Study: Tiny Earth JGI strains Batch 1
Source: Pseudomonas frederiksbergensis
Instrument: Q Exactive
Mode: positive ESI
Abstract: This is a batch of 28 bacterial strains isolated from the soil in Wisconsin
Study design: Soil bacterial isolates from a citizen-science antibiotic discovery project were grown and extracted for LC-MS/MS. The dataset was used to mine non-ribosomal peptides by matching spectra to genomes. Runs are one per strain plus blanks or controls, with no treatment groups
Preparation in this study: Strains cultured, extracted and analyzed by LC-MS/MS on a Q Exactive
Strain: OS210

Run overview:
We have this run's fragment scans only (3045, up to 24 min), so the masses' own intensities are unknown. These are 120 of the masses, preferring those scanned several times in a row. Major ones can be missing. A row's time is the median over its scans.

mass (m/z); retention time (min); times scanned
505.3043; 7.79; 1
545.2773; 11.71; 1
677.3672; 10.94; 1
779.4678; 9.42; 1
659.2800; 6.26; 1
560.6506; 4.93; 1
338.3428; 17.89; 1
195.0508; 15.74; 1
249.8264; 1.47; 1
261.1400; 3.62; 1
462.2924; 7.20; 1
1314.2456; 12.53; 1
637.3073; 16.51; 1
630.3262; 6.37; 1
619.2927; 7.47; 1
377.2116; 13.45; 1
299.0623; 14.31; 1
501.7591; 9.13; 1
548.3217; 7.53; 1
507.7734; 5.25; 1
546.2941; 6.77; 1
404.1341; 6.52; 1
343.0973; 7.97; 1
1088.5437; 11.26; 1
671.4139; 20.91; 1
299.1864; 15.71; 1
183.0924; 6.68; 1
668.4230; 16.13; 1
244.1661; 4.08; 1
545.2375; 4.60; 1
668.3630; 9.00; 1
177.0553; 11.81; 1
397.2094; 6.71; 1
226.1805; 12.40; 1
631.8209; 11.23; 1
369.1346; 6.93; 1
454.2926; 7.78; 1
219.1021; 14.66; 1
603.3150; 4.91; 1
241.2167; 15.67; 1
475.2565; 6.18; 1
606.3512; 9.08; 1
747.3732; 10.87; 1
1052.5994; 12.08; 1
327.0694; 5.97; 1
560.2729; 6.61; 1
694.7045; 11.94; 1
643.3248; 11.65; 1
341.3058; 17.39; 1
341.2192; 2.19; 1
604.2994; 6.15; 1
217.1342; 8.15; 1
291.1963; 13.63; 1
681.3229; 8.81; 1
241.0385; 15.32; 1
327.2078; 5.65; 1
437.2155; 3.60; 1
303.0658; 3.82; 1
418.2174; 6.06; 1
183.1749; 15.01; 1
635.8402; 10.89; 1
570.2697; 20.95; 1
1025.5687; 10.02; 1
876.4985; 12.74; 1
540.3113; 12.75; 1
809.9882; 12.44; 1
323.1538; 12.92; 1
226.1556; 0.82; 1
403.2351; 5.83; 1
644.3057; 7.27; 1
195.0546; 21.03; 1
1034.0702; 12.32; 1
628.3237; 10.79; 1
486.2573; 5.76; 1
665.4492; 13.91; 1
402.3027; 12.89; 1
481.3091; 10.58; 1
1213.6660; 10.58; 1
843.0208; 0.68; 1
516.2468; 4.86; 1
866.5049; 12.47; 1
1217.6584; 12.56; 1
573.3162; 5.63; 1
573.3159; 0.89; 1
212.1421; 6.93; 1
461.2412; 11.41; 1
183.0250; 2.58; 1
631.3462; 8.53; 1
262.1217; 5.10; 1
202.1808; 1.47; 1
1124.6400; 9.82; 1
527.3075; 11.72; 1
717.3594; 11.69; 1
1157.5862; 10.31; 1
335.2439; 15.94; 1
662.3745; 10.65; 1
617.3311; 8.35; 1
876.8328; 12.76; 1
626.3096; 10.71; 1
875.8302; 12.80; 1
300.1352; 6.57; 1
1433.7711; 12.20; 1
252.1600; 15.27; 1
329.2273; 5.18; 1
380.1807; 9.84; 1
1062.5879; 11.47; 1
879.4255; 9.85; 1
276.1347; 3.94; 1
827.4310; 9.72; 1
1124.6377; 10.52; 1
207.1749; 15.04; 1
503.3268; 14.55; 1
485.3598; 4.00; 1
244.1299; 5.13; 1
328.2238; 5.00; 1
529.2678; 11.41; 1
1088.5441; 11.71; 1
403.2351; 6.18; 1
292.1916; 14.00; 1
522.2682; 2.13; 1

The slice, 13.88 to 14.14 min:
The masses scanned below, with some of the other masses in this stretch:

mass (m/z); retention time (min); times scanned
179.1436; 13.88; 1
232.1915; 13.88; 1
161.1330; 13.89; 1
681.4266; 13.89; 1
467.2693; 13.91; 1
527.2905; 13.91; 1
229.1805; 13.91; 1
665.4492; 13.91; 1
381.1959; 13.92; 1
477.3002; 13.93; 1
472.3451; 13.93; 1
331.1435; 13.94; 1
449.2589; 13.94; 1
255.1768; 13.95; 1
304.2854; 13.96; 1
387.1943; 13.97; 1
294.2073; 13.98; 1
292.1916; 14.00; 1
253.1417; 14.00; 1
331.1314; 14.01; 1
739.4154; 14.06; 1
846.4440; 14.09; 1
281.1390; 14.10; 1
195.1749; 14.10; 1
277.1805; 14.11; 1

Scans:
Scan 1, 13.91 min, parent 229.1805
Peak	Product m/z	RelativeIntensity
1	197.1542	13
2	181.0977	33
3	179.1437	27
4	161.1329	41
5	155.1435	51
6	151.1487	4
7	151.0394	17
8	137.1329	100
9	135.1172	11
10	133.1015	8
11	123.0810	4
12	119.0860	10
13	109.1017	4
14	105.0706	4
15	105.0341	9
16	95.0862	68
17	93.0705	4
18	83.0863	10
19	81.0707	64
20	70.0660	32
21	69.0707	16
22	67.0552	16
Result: Precursor loses CH4O to 197.1542. Fragments with one fitting formula: 155.1435 C10H19O+, 137.1329 C10H17+, 95.0862 C7H11+.

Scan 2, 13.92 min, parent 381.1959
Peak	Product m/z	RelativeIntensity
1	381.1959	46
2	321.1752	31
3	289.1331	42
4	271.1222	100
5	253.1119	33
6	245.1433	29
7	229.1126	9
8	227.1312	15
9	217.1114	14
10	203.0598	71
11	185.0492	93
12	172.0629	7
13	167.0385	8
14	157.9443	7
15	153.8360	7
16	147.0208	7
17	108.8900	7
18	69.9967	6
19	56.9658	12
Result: Precursor loses C2H4O2 to 321.1752. Fragments with one fitting formula: 172.0629 C8H6N5+.

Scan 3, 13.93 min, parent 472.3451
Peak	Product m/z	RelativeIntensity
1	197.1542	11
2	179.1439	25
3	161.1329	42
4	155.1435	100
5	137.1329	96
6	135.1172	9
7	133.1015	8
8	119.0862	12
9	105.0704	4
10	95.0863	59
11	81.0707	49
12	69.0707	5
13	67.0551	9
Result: Fragments with one fitting formula: 161.1329 C12H17+, 155.1435 C10H19O+, 137.1329 C10H17+, 135.1172 C10H15+, 133.1015 C10H13+, 119.0862 C9H11+, 95.0863 C7H11+.

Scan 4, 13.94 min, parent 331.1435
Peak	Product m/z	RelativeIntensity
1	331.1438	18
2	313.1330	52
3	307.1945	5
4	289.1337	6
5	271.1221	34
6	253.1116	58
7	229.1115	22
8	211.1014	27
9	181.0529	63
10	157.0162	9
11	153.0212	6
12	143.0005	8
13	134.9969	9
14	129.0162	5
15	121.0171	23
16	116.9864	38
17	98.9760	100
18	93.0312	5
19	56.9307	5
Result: Precursor loses H2O to 313.1330, C2H4O2 to 271.1221.

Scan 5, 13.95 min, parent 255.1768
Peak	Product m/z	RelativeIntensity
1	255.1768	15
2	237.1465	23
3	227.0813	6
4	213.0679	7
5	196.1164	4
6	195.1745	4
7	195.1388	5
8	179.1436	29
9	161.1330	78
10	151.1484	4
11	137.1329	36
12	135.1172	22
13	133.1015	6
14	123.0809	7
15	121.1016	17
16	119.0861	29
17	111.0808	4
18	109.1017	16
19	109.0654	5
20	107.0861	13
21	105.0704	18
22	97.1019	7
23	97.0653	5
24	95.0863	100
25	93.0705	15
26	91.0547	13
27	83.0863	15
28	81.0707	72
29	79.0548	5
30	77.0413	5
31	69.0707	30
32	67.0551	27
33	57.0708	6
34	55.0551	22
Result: Fragments with one fitting formula: 161.1330 C12H17+, 137.1329 C10H17+, 135.1172 C10H15+, 123.0809 C8H11O+, 121.1016 C9H13+, 119.0861 C9H11+, 109.1017 C8H13+, 109.0654 C7H9O+, 107.0861 C8H11+, 105.0704 C8H9+, 97.1019 C7H13+, 95.0863 C7H11+, 93.0705 C7H9+, 91.0547 C7H7+, 83.0863 C6H11+.

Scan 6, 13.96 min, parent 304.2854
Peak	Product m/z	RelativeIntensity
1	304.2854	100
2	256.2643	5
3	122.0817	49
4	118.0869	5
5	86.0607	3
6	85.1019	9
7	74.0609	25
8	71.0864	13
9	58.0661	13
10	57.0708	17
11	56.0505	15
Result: [M+H]+ of C17H37NO3; a weak lead is N,N-bis(2-hydroxyethyl)tridecan-1-amine oxide, CCCCCCCCCCCCC[N+]([O-])(CCO)CCO or something close to it. (p = 0.51).
Assigned peaks:
56.0505: C3H6N+
57.0708: C4H9+
58.0661: C3H8N+
71.0864: C5H11+
74.0609: C3H8NO+
85.1019: C6H13+
86.0607: C4H8NO+
118.0869: C5H12NO2+ (loss of C12H26O)
122.0817: C4H12NO3+ (loss of C13H26)
256.2643: C16H34NO+ (loss of CH4O2)
304.2854: C17H38NO3+ precursor

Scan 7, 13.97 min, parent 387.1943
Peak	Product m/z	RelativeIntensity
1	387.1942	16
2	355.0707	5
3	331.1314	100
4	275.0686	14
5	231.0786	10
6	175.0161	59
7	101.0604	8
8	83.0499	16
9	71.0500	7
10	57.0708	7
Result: Ion formula probably C21H27N2O5+.

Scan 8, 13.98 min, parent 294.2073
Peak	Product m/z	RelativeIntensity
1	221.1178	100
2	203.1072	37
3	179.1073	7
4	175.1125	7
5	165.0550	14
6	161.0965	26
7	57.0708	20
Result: Ion formula C17H28NO3+; adduct and structure open. (p = 1.00).
Assigned peaks:
57.0708: C4H9+
161.0965: C11H13O+ (loss of C6H15NO2)
165.0550: C9H9O3+ (loss of C8H19N)
175.1125: C12H15O+ (loss of C5H13NO2)
179.1073: C11H15O2+ (loss of C6H13NO)
221.1178: C13H17O3+ (loss of C4H11N)

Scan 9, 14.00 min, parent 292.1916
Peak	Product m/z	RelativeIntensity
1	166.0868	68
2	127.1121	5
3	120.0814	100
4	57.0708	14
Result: [M+H]+ of Phe-C8:0 (C17H25NO3); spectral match. CCCCCCCC(=O)NC(Cc1ccccc1)C(=O)O.
Assigned peaks:
57.0708: C4H9+
120.0814: C8H10N+ phenylalanine immonium
127.1121: C8H15O+ (loss of C9H11NO2)
166.0868: C9H12NO2+ (loss of C8H14O)

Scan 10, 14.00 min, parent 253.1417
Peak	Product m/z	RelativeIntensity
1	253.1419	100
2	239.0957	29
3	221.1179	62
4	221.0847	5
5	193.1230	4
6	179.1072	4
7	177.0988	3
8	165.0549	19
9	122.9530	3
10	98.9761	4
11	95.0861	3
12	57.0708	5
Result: Ion formula probably C12H22NaO4+. This ion alone may not settle the call. Some main peaks are unassigned, so the spectrum may be mixed.

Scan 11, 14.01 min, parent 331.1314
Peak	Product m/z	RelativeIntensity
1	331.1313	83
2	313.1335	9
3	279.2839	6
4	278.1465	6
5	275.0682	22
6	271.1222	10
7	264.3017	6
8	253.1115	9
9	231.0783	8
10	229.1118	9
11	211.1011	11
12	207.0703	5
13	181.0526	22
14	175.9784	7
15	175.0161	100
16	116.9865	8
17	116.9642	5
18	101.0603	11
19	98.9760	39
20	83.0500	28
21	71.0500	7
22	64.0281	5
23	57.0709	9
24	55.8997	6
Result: Precursor loses C4H8 to 275.0682. Fragments with one fitting formula: 101.0603 C5H9O2+.

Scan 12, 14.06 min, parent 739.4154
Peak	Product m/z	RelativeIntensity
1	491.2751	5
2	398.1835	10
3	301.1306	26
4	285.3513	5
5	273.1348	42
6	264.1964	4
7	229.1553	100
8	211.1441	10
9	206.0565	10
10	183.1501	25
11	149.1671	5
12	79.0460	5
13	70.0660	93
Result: Ion C37H55N8O8+, likely [M+H]+ of C37H54N8O8; structure open. (p = 0.71).
Assigned peaks:
70.0660: C4H8N+
183.1501: C10H19N2O+
206.0565: C9H8N3O3+
211.1441: C11H19N2O2+
229.1553: C11H21N2O3+
264.1964: C16H26NO2+
301.1306: C15H17N4O3+
491.2751: C22H35N8O5+

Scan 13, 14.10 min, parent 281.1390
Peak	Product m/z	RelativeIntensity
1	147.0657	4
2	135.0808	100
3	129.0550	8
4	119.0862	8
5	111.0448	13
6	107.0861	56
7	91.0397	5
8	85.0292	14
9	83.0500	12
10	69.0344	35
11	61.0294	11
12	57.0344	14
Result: Ion formula C15H21O5+; adduct and structure open. (p = 1.00).
Assigned peaks:
57.0344: C3H5O+
61.0294: C2H5O2+
69.0344: C4H5O+
83.0500: C5H7O+ (loss of C10H14O4)
85.0292: C4H5O2+ (loss of C11H16O3)
91.0397: C3H7O3+ (loss of C12H14O2)
107.0861: C8H11+ (loss of C7H10O5)
111.0448: C6H7O2+ (loss of C9H14O3)
119.0862: C9H11+ (loss of C6H10O5)
129.0550: C6H9O3+ (loss of C9H12O2)
135.0808: C9H11O+ (loss of C6H10O4)
147.0657: C6H11O4+ (loss of C9H10O)
Structure candidates for C15H22O6 [M+H-H2O]+, most likely first:
Cc1ccc(C2OC(CO)C(O)C(C(O)CO)O2)cc1C 27%
Cc1ccc(C2OCC(O)C(C(O)C(O)CO)O2)cc1C 9%
Cc1ccc(C2OCC(O)C(C(O)C(O)CO)O2)c(C)c1 7%
something else 57%

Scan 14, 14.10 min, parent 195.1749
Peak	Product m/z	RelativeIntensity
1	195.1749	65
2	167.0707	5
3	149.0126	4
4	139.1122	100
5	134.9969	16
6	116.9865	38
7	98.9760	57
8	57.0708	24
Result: Ion C13H23O+, likely [M+H]+ of C13H22O; structure open. (p = 0.76).
Assigned peaks:
57.0708: C4H9+ (loss of C9H14O)
139.1122: C9H15O+ (loss of C4H8)
195.1749: C13H23O+ precursor

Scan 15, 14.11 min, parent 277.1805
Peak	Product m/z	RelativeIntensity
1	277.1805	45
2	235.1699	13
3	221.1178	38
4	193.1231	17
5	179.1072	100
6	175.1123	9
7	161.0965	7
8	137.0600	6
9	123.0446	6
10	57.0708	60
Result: Ion formula C17H25O3+; adduct and structure open. (p = 1.00).
Assigned peaks:
57.0708: C4H9+
123.0446: C7H7O2+ (loss of C10H18O)
137.0600: C8H9O2+ (loss of C9H16O)
161.0965: C11H13O+ (loss of C6H12O2)
175.1123: C12H15O+ (loss of C5H10O2)
179.1072: C11H15O2+ (loss of C6H10O)
193.1231: C12H17O2+ (loss of C5H8O)
221.1178: C13H17O3+ (loss of C4H8)
235.1699: C15H23O2+ (loss of C2H2O)
277.1805: C17H25O3+ precursor

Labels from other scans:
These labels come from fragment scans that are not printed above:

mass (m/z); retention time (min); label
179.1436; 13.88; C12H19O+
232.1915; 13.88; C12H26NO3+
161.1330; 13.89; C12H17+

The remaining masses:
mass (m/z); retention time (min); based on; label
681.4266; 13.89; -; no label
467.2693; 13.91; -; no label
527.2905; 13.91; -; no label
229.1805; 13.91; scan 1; no label
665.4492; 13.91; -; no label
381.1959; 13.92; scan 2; no label
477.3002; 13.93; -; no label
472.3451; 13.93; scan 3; no label
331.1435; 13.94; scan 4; no label
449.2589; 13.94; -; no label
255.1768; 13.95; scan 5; no label
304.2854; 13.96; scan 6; tentatively N,N-bis(2-hydroxyethyl)tridecan-1-amine oxide or an isomer, C17H37NO3 [M+H]+, usually a lab contaminant
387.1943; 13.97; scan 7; tentatively C21H27N2O5+
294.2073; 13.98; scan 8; C17H28NO3+
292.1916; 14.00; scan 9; putatively Phe-C8:0, C17H25NO3 [M+H]+
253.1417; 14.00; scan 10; tentatively C12H22NaO4+ (the spectrum may be mixed)
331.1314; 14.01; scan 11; no label
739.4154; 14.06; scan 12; probably C37H54N8O8 [M+H]+
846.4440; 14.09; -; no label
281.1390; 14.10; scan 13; C15H21O5+
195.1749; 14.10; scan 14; probably C13H22O [M+H]+
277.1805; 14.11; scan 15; C17H25O3+